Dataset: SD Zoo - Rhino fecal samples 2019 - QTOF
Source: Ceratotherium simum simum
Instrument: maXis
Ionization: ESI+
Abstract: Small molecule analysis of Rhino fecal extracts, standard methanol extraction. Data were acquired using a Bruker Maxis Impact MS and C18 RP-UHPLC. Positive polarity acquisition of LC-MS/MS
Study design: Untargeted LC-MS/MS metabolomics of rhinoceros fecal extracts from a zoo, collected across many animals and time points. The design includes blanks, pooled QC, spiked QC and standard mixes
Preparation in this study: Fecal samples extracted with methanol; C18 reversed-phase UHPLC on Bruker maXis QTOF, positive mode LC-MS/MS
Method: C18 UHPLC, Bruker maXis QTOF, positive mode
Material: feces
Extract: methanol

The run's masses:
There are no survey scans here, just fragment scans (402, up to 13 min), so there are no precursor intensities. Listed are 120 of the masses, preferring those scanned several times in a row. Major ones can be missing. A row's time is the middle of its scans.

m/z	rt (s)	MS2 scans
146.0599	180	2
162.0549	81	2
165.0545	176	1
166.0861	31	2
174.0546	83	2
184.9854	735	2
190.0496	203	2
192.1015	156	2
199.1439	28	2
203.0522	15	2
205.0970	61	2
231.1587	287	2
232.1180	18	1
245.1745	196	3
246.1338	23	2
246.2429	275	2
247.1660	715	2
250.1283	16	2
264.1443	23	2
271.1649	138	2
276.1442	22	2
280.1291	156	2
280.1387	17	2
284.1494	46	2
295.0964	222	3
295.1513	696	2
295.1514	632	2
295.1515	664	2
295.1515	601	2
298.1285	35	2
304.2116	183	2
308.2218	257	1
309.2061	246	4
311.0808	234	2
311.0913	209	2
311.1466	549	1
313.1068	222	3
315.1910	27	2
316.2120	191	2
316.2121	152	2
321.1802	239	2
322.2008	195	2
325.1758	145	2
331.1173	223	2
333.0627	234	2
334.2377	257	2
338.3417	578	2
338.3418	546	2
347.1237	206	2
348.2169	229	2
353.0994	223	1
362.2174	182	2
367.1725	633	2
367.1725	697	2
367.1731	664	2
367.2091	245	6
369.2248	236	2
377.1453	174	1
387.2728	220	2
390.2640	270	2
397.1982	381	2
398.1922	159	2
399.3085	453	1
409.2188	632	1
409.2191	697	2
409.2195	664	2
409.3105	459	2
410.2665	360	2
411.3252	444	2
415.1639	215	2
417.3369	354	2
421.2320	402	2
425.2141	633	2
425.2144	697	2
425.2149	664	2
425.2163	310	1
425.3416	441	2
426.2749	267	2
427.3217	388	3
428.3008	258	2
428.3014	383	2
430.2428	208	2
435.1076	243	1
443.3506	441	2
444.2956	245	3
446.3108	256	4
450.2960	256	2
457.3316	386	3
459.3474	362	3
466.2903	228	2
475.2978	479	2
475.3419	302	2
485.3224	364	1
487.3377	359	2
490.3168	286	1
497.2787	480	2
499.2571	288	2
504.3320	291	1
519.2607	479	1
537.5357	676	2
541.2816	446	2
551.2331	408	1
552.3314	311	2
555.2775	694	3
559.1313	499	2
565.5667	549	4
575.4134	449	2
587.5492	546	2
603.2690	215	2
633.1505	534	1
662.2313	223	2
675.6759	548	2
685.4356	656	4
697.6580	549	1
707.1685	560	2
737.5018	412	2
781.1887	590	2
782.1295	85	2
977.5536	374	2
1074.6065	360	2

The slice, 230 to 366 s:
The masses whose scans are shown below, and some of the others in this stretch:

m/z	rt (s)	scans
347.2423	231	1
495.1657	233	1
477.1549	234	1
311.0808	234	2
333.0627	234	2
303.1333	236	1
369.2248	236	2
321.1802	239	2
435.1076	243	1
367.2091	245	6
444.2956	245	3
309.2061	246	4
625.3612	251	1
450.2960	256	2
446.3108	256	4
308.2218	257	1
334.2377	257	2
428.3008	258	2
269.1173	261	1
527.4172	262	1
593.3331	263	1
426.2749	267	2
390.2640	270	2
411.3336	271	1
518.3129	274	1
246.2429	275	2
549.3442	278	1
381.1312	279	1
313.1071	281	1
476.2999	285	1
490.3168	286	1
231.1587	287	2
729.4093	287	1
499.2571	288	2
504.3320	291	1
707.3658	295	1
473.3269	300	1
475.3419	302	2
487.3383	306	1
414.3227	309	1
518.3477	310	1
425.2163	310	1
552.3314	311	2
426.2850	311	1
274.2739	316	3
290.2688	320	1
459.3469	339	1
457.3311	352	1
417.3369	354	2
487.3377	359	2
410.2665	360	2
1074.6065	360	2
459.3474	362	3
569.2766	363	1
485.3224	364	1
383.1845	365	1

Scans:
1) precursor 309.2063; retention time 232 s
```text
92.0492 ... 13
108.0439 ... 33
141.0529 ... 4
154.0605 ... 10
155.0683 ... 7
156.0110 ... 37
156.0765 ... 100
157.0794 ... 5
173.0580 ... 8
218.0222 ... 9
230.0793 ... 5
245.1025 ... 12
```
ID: Ion formula probably C18H29O4+. This scan alone may not settle the call. Much of the strong signal is not assigned to this ion.

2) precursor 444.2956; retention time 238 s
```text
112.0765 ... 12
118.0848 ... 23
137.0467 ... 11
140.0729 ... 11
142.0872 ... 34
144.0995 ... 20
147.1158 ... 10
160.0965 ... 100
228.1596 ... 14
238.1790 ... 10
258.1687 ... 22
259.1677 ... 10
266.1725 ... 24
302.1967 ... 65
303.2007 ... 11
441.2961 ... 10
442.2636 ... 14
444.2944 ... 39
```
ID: The ion is C23H42NO7+. This scan alone may not settle the call. Estimated probability 0.95.
Assigned peaks: 137.0467 = C7H7NO2+•; 147.1158 = C11H15+; 160.0965 = C7H14NO3+; 228.1596 = C12H22NO3+; 238.1790 = C14H24NO2+; 258.1687 = C13H24NO4+; 302.1967 = C15H28NO5+; 444.2944 = precursor

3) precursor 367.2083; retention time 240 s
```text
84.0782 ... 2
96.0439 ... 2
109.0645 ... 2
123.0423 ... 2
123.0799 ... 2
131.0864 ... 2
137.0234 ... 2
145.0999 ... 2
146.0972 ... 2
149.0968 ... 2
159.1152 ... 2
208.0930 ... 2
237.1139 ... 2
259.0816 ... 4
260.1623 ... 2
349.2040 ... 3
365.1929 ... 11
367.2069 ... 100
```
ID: Ion formula probably C18H32NaO6+. This scan alone may not settle the call.

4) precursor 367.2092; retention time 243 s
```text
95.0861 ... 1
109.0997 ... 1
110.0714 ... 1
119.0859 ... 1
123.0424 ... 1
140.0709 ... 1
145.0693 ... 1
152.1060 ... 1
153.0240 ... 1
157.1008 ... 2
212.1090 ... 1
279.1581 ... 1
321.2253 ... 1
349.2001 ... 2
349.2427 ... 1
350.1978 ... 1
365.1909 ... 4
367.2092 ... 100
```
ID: Small ions: 157.1008 C12H13+, 140.0709 C7H10NO2+, 119.0859 C9H11+, 95.0861 C7H11+.

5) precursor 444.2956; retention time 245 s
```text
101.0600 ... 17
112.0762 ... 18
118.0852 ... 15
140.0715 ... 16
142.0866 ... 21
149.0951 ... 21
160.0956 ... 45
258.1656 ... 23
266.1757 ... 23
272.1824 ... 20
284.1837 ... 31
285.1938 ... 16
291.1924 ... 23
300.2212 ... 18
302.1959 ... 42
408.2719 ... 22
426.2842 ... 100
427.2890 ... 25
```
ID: The ion is C23H42NO7+. Estimated probability 0.97.
Assigned peaks: 101.0600 = C5H9O2+; 112.0762 = C6H10NO+; 118.0852 = C5H12NO2+; 142.0866 = C7H12NO2+; 149.0951 = C10H13O+; 160.0956 = C7H14NO3+; 266.1757 = C15H24NO3+; 302.1959 = C15H28NO5+; 408.2719 = C23H38NO5+; 426.2842 = C23H40NO6+

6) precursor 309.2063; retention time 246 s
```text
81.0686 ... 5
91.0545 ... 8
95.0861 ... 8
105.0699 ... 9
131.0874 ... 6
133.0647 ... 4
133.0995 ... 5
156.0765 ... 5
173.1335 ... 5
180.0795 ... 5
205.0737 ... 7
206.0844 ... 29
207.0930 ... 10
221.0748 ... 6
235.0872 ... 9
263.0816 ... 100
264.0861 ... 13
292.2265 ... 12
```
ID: Ion formula probably C18H29O4+. This scan alone may not settle the call. Much of the strong signal is not assigned to this ion.

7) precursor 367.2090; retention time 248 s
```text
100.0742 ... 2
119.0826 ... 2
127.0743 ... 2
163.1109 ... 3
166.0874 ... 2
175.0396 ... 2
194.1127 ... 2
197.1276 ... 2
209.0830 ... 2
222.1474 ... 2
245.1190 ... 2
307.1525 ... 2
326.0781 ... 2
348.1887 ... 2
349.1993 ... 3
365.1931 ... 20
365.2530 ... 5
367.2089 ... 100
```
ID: Ion formula probably C18H32NaO6+. This scan alone may not settle the call.

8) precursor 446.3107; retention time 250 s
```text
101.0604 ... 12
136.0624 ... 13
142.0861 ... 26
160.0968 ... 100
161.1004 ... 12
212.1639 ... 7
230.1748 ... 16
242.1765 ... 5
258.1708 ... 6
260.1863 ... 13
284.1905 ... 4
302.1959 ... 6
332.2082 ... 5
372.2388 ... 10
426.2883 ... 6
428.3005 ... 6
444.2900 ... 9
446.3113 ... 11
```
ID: Ion formula probably C23H44NO7+. Estimated probability 0.54.
Possible structures for C23H43NO7 [M+H]+ (probability): CCC1CCC(C)C(OC2C(C)CC(C)C(OC3OCC(C)(O)C(NC)C3O)C2O)O1 (0.33); not listed (0.67)
Assigned peaks: 101.0604 = C5H9O2+; 142.0861 = C7H12NO2+; 160.0968 = C7H14NO3+; 212.1639 = C12H22NO2+; 230.1748 = C12H24NO3+; 260.1863 = C13H26NO4+; 302.1959 = C15H28NO5+; 372.2388 = C19H34NO6+; 428.3005 = C23H42NO6+; 446.3113 = precursor

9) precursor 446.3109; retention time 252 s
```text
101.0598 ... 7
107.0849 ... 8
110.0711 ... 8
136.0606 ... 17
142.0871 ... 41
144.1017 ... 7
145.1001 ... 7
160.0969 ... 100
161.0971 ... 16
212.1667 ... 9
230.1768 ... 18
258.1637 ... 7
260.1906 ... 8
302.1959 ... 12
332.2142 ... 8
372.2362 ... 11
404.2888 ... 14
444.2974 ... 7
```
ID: Ion formula probably C23H44NO7+. This ion alone may not settle the call. Estimated probability 0.60.
Assigned peaks: 101.0598 = C5H9O2+; 107.0849 = C8H11+; 136.0606 = C4H10NO4+; 144.1017 = C7H14NO2+; 145.1001 = C11H13+; 160.0969 = C7H14NO3+; 302.1959 = C15H28NO5+; 372.2362 = C19H34NO6+

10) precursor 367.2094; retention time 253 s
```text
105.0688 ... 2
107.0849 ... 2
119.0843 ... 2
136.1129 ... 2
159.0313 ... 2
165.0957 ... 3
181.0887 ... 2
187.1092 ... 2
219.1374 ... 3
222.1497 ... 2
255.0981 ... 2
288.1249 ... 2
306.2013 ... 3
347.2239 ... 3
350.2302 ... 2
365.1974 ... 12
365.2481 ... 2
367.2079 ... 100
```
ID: Ion formula probably C18H32NaO6+. This scan alone may not settle the call.

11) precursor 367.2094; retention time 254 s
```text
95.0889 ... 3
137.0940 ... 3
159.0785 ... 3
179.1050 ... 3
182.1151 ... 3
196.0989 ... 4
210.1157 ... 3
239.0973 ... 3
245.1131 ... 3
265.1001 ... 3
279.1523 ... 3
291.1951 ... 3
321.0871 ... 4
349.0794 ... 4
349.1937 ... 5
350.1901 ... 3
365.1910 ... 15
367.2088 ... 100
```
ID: Ion formula probably C18H32NaO6+. This scan alone may not settle the call.

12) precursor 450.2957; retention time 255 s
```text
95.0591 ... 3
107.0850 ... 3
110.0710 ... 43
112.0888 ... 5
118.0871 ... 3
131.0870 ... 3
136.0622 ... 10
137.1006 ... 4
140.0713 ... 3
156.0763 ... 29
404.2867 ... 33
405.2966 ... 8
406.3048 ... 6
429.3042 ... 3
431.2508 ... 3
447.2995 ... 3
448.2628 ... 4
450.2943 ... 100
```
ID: Ion C24H40N3O5+, likely [M+H]+ of C24H39N3O5; structure open. This scan alone may not settle the call. Estimated probability 0.82.
Assigned peaks: 107.0850 = C8H11+; 110.0710 = C5H8N3+; 136.0622 = C7H8N2O+•; 140.0713 = C7H10NO2+; 156.0763 = C6H10N3O2+; 405.2966 = C23H39N3O3+•; 406.3048 = C23H40N3O3+; 450.2943 = precursor

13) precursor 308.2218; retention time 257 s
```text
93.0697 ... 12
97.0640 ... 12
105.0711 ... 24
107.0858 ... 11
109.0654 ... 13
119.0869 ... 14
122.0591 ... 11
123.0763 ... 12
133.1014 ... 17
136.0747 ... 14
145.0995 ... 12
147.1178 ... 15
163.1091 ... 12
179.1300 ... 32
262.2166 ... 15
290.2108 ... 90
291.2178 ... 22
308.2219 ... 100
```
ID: Ion C18H30NO3+, likely [M+H]+ of C18H29NO3; structure open. Estimated probability 0.88.
Assigned peaks: 93.0697 = C7H9+; 97.0640 = C6H9O+; 107.0858 = C8H11+; 109.0654 = C7H9O+; 122.0591 = C7H8NO+; 133.1014 = C10H13+; 136.0747 = C8H10NO+; 179.1300 = C11H17NO+•; 262.2166 = C17H28NO+; 290.2108 = C18H28NO2+; 291.2178 = C18H29NO2+•; 308.2219 = precursor

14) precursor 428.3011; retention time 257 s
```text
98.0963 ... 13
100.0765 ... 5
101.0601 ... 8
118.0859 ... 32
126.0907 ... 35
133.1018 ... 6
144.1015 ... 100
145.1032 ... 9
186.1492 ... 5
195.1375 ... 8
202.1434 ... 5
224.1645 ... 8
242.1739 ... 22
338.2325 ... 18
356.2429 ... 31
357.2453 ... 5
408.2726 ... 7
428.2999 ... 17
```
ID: Ion formula probably C23H42NO6+. Estimated probability 0.70.
Assigned peaks: 98.0963 = C6H12N+; 101.0601 = C5H9O2+; 118.0859 = C5H12NO2+; 126.0907 = C7H12NO+; 133.1018 = C10H13+; 144.1015 = C7H14NO2+; 186.1492 = C10H20NO2+; 195.1375 = C12H19O2+; 202.1434 = C10H20NO3+; 224.1645 = C13H22NO2+; 242.1739 = C13H24NO3+; 338.2325 = C19H32NO4+; 356.2429 = C19H34NO5+; 428.2999 = precursor

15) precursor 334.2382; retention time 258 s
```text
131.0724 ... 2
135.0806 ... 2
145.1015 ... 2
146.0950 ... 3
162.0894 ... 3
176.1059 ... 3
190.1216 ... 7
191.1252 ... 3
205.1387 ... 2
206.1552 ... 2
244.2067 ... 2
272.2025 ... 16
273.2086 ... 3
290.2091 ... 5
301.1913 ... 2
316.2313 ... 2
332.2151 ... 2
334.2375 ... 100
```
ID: The ion is C20H32NO3+. This scan alone may not settle the call.

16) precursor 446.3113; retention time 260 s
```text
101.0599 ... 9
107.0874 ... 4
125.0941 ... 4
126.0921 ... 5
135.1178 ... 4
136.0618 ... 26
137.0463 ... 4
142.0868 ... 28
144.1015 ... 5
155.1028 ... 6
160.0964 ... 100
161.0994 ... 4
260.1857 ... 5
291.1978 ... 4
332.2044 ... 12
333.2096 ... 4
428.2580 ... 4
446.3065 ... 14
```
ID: Ion formula probably C23H44NO7+. This ion alone may not settle the call. Estimated probability 0.54.
Assigned peaks: 101.0599 = C5H9O2+; 126.0921 = C7H12NO+; 142.0868 = C7H12NO2+; 144.1015 = C7H14NO2+; 160.0964 = C7H14NO3+; 260.1857 = C13H26NO4+; 446.3065 = precursor

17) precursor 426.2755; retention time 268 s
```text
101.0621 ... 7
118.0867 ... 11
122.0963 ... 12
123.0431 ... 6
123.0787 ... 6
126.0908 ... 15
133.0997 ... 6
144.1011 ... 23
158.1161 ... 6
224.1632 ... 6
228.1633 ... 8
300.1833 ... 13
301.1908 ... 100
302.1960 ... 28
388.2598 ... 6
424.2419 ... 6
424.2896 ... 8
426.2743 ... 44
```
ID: Ranked ion formulas (unconfirmed): C25H36N3O3+, score 0.21. Small ions: 122.0963 C8H12N+, 118.0867 C5H12NO2+.

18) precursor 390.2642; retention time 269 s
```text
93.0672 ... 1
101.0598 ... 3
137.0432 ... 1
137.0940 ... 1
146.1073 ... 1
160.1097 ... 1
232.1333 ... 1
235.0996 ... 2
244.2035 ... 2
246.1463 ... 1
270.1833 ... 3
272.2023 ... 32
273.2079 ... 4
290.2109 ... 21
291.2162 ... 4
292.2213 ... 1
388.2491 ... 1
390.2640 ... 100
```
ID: The ion is C23H36NO4+. This scan alone may not settle the call.

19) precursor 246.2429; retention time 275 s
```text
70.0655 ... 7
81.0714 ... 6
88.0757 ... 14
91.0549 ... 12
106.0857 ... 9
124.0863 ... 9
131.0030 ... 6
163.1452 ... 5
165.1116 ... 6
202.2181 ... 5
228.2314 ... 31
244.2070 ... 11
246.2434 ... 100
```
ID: The ion is C14H32NO2+. This scan alone may not settle the call.

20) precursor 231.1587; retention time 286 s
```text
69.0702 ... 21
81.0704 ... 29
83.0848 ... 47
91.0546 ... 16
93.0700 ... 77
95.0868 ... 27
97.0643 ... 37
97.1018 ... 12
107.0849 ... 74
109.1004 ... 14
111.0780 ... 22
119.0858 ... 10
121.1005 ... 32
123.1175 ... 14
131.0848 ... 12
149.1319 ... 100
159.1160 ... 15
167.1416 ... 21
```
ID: Ion C12H23O4+, likely [M+H]+ of C12H22O4; structure open. Estimated probability 0.95.
Assigned peaks: 69.0702 = C5H9+; 81.0704 = C6H9+; 83.0848 = C6H11+; 91.0546 = C7H7+; 93.0700 = C7H9+; 97.0643 = C6H9O+; 97.1018 = C7H13+; 107.0849 = C8H11+; 109.1004 = C8H13+; 119.0858 = C9H11+; 121.1005 = C9H13+; 123.1175 = C9H15+; 131.0848 = C10H11+; 149.1319 = C11H17+; 159.1160 = C12H15+

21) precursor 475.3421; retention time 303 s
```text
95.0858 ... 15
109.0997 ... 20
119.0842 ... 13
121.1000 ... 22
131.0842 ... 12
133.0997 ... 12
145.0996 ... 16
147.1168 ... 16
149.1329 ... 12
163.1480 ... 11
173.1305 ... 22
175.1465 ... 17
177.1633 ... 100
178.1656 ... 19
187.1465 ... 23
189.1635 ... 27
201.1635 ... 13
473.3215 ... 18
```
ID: The ion is C29H47O5+. This ion alone may not settle the call. Estimated probability 0.95.
Assigned peaks: 95.0858 = C7H11+; 121.1000 = C9H13+; 147.1168 = C11H15+; 149.1329 = C11H17+; 163.1480 = C12H19+; 177.1633 = C13H21+; 189.1635 = C14H21+; 201.1635 = C15H21+

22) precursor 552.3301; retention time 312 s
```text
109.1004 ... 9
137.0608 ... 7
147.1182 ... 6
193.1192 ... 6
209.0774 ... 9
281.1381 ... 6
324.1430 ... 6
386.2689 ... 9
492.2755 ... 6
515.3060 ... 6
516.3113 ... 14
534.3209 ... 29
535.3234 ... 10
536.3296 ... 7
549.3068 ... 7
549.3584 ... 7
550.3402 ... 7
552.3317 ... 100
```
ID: Ion formula probably C33H46NO6+. This scan alone may not settle the call. Estimated probability 0.77.
Assigned peaks: 109.1004 = C8H13+; 281.1381 = C15H21O5+; 324.1430 = C16H22NO6+; 386.2689 = C24H36NO3+; 492.2755 = C30H38NO5+; 516.3113 = C33H42NO4+; 534.3209 = C33H44NO5+; 552.3317 = precursor

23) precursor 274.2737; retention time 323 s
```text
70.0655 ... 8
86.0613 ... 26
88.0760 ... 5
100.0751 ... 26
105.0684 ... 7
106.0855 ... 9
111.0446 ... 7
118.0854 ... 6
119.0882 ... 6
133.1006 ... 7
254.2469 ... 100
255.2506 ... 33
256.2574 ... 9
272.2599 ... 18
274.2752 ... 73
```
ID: The ion is C16H36NO2+.

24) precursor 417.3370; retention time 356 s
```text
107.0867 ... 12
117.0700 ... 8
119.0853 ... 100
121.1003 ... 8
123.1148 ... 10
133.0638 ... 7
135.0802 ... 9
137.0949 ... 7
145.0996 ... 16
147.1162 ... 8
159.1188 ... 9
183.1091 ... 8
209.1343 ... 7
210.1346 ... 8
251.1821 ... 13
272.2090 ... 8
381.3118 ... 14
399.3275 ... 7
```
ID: Ion C27H45O3+, likely [M+H]+ of C27H44O3; structure open. Estimated probability 0.90.
Possible structures for C27H44O3 [M+H]+ (probability): Calcitriol, C=C1C(=CC=C2CCCC3(C)C2CCC3C(C)CCCC(C)(C)O)CC(O)CC1O (0.47); Secalciferol, C=C1CCC(O)CC1=CC=C1CCCC2(C)C1CCC2C(C)CCC(O)C(C)(C)O (0.29); 6-hydroperoxy-9,10-seco-4,7,10(19)-cholestatrien-3-ol, C=C1CCC(O)C=C1C(C=C1CCCC2(C)C1CCC2C(C)CCCC(C)C)OO (0.04); not listed (0.20)
Assigned peaks: 117.0700 = C9H9+; 119.0853 = C9H11+; 121.1003 = C9H13+; 133.0638 = C9H9O+; 135.0802 = C9H11O+; 137.0949 = C9H13O+; 147.1162 = C11H15+

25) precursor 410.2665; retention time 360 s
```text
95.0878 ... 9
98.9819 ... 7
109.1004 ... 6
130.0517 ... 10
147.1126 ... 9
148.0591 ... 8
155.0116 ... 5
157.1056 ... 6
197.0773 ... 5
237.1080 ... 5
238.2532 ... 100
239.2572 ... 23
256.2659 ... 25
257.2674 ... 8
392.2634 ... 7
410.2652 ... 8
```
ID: Probably LPE O-14:1, C19H40NO6P, as [M+H]+. This scan alone may not settle the call. Estimated probability 0.88.
Assigned peaks: 109.1004 = C8H13+; 238.2532 = C16H32N+; 410.2652 = precursor

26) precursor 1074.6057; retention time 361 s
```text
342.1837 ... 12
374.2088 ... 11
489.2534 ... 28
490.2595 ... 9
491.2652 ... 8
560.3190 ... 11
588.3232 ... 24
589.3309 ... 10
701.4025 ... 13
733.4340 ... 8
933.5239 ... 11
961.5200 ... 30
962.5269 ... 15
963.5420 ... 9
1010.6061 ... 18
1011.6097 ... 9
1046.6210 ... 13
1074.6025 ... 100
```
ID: Ion C56H84N9O10S+, likely [M+H]+ of C56H83N9O10S; structure open. Estimated probability 0.83. Class: Carboxylic acids and derivatives.
Possible structures for C56H83N9O10S [M+H]+ (probability): CCC(C)C1N=C(O)C(CC(C)C)N=C(O)C(CC[S+](C)[O-])N=C(O)C(C(C)CC)N=C(O)C(C(C)C)N=C(O)C(Cc2ccccc2)N=C(O)C(Cc2ccccc2)N=C(O)C2CCCN2C(=O)C2CCCN2C1=O (0.14); Cyclolinopeptide C, CCC(C)C1NC(=O)C(CC[S+](C)[O-])NC(=O)C(C(C)CC)NC(=O)C(C(C)C)NC(=O)C(Cc2ccccc2)NC(=O)C(Cc2ccccc2)NC(=O)C2CCCN2C(=O)C2CCCN2C(=O)C(C(C)CC)NC1=O (0.13); not listed (0.73)
Assigned peaks: 963.5420 = C55H75N6O7S+; 1074.6025 = precursor

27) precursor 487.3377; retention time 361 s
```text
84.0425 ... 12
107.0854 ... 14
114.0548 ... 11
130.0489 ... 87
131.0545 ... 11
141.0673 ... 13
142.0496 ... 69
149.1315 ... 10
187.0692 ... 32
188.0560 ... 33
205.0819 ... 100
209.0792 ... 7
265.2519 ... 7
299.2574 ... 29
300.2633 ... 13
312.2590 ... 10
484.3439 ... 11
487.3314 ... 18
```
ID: Ion C25H47N2O7+, likely [M+H]+ of C25H46N2O7; structure open. Estimated probability 0.79.
Possible structures for C25H46N2O7 [M+H]+ (probability): CCCCCCC(O)CCCCCCCCCCC(=O)NC(CCC(=O)NCC(=O)O)C(=O)O (in silico) (0.17); not listed (0.83)
Assigned peaks: 107.0854 = C8H11+; 114.0548 = C5H8NO2+; 130.0489 = C5H8NO3+; 142.0496 = C6H8NO3+; 149.1315 = C11H17+; 188.0560 = C7H10NO5+; 205.0819 = C7H13N2O5+; 265.2519 = C18H33O+; 299.2574 = C18H35O3+; 487.3314 = precursor

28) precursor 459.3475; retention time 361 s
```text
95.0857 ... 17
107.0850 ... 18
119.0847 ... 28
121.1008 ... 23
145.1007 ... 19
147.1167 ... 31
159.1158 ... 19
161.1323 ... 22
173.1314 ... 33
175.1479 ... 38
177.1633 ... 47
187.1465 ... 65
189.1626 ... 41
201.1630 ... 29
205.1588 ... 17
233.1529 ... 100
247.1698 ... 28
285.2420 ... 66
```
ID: Ion C29H47O4+, likely [M+H]+ of C29H46O4; structure open. Estimated probability 0.97. Class: Prenol lipids.
Assigned peaks: 95.0857 = C7H11+; 107.0850 = C8H11+; 119.0847 = C9H11+; 121.1008 = C9H13+; 145.1007 = C11H13+; 147.1167 = C11H15+; 159.1158 = C12H15+; 161.1323 = C12H17+; 173.1314 = C13H17+; 175.1479 = C13H19+; 177.1633 = C13H21+; 189.1626 = C14H21+; 201.1630 = C15H21+; 205.1588 = C14H21O+; 233.1529 = C15H21O2+; 247.1698 = C16H23O2+; 285.2420 = C17H33O3+

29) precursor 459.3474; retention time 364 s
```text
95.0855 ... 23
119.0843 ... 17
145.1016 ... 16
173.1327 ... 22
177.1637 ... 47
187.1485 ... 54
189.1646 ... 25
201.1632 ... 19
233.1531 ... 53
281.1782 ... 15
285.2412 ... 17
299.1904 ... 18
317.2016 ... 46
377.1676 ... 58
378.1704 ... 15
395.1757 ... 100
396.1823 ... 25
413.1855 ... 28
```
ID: The ion is C29H47O4+. This scan alone may not settle the call.

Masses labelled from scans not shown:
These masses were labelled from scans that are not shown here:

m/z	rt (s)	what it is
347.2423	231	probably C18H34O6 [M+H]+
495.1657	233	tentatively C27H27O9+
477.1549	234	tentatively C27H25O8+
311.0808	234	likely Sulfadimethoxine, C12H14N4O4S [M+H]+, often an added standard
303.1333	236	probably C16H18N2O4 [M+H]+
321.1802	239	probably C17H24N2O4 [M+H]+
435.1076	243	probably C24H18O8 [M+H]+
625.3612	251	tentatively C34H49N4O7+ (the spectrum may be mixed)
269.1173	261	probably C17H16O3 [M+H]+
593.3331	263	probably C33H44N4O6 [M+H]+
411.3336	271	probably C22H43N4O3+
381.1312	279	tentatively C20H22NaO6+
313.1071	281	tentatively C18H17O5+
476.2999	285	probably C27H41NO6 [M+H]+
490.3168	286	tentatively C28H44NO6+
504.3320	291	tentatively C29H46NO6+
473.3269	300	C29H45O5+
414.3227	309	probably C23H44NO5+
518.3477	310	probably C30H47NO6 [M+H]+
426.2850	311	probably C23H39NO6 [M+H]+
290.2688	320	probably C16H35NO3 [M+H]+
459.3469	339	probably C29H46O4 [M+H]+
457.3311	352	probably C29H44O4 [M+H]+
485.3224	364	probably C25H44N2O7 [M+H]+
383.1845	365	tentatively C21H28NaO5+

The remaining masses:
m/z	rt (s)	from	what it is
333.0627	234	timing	probably [M+Na]+ of the molecule that gives 311.0808 (likely Sulfadimethoxine), often an added standard
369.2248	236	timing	probably [M+Na]+ of the molecule that gives 347.2423 (C18H34O6)
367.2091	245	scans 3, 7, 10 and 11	tentatively C18H32NaO6+
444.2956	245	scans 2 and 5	probably C23H42NO7+
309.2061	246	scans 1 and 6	tentatively C18H29O4+ (the spectrum may be mixed)
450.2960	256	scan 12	probably C24H39N3O5 [M+H]+
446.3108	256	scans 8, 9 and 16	tentatively C23H44NO7+
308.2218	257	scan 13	probably C18H29NO3 [M+H]+
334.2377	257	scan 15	probably C20H32NO3+
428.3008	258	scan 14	tentatively C23H42NO6+
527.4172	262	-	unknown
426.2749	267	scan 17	unknown
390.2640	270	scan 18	probably C23H36NO4+
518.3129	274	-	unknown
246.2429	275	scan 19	probably C14H32NO2+
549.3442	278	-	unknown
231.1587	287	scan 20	probably C12H22O4 [M+H]+
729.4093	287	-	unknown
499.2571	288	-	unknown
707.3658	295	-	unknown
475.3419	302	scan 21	probably C29H47O5+
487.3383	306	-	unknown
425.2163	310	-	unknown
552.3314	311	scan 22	tentatively C33H46NO6+
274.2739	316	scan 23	probably C16H36NO2+
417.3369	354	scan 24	probably C27H44O3 [M+H]+
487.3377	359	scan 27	probably C25H46N2O7 [M+H]+
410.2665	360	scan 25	likely LPE O-14:1, C19H40NO6P [M+H]+
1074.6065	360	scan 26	probably C56H83N9O10S [M+H]+
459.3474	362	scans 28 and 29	probably C29H46O4 [M+H]+
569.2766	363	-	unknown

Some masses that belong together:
- At 231 s, 2 masses probably come from one molecule, C18H34O6: 347.2423 [M+H]+ and 369.2248 [M+Na]+.
- At 234 s, 2 masses probably come from one molecule, likely Sulfadimethoxine (C12H14N4O4S), often an added standard: 311.0808 [M+H]+ and 333.0627 [M+Na]+.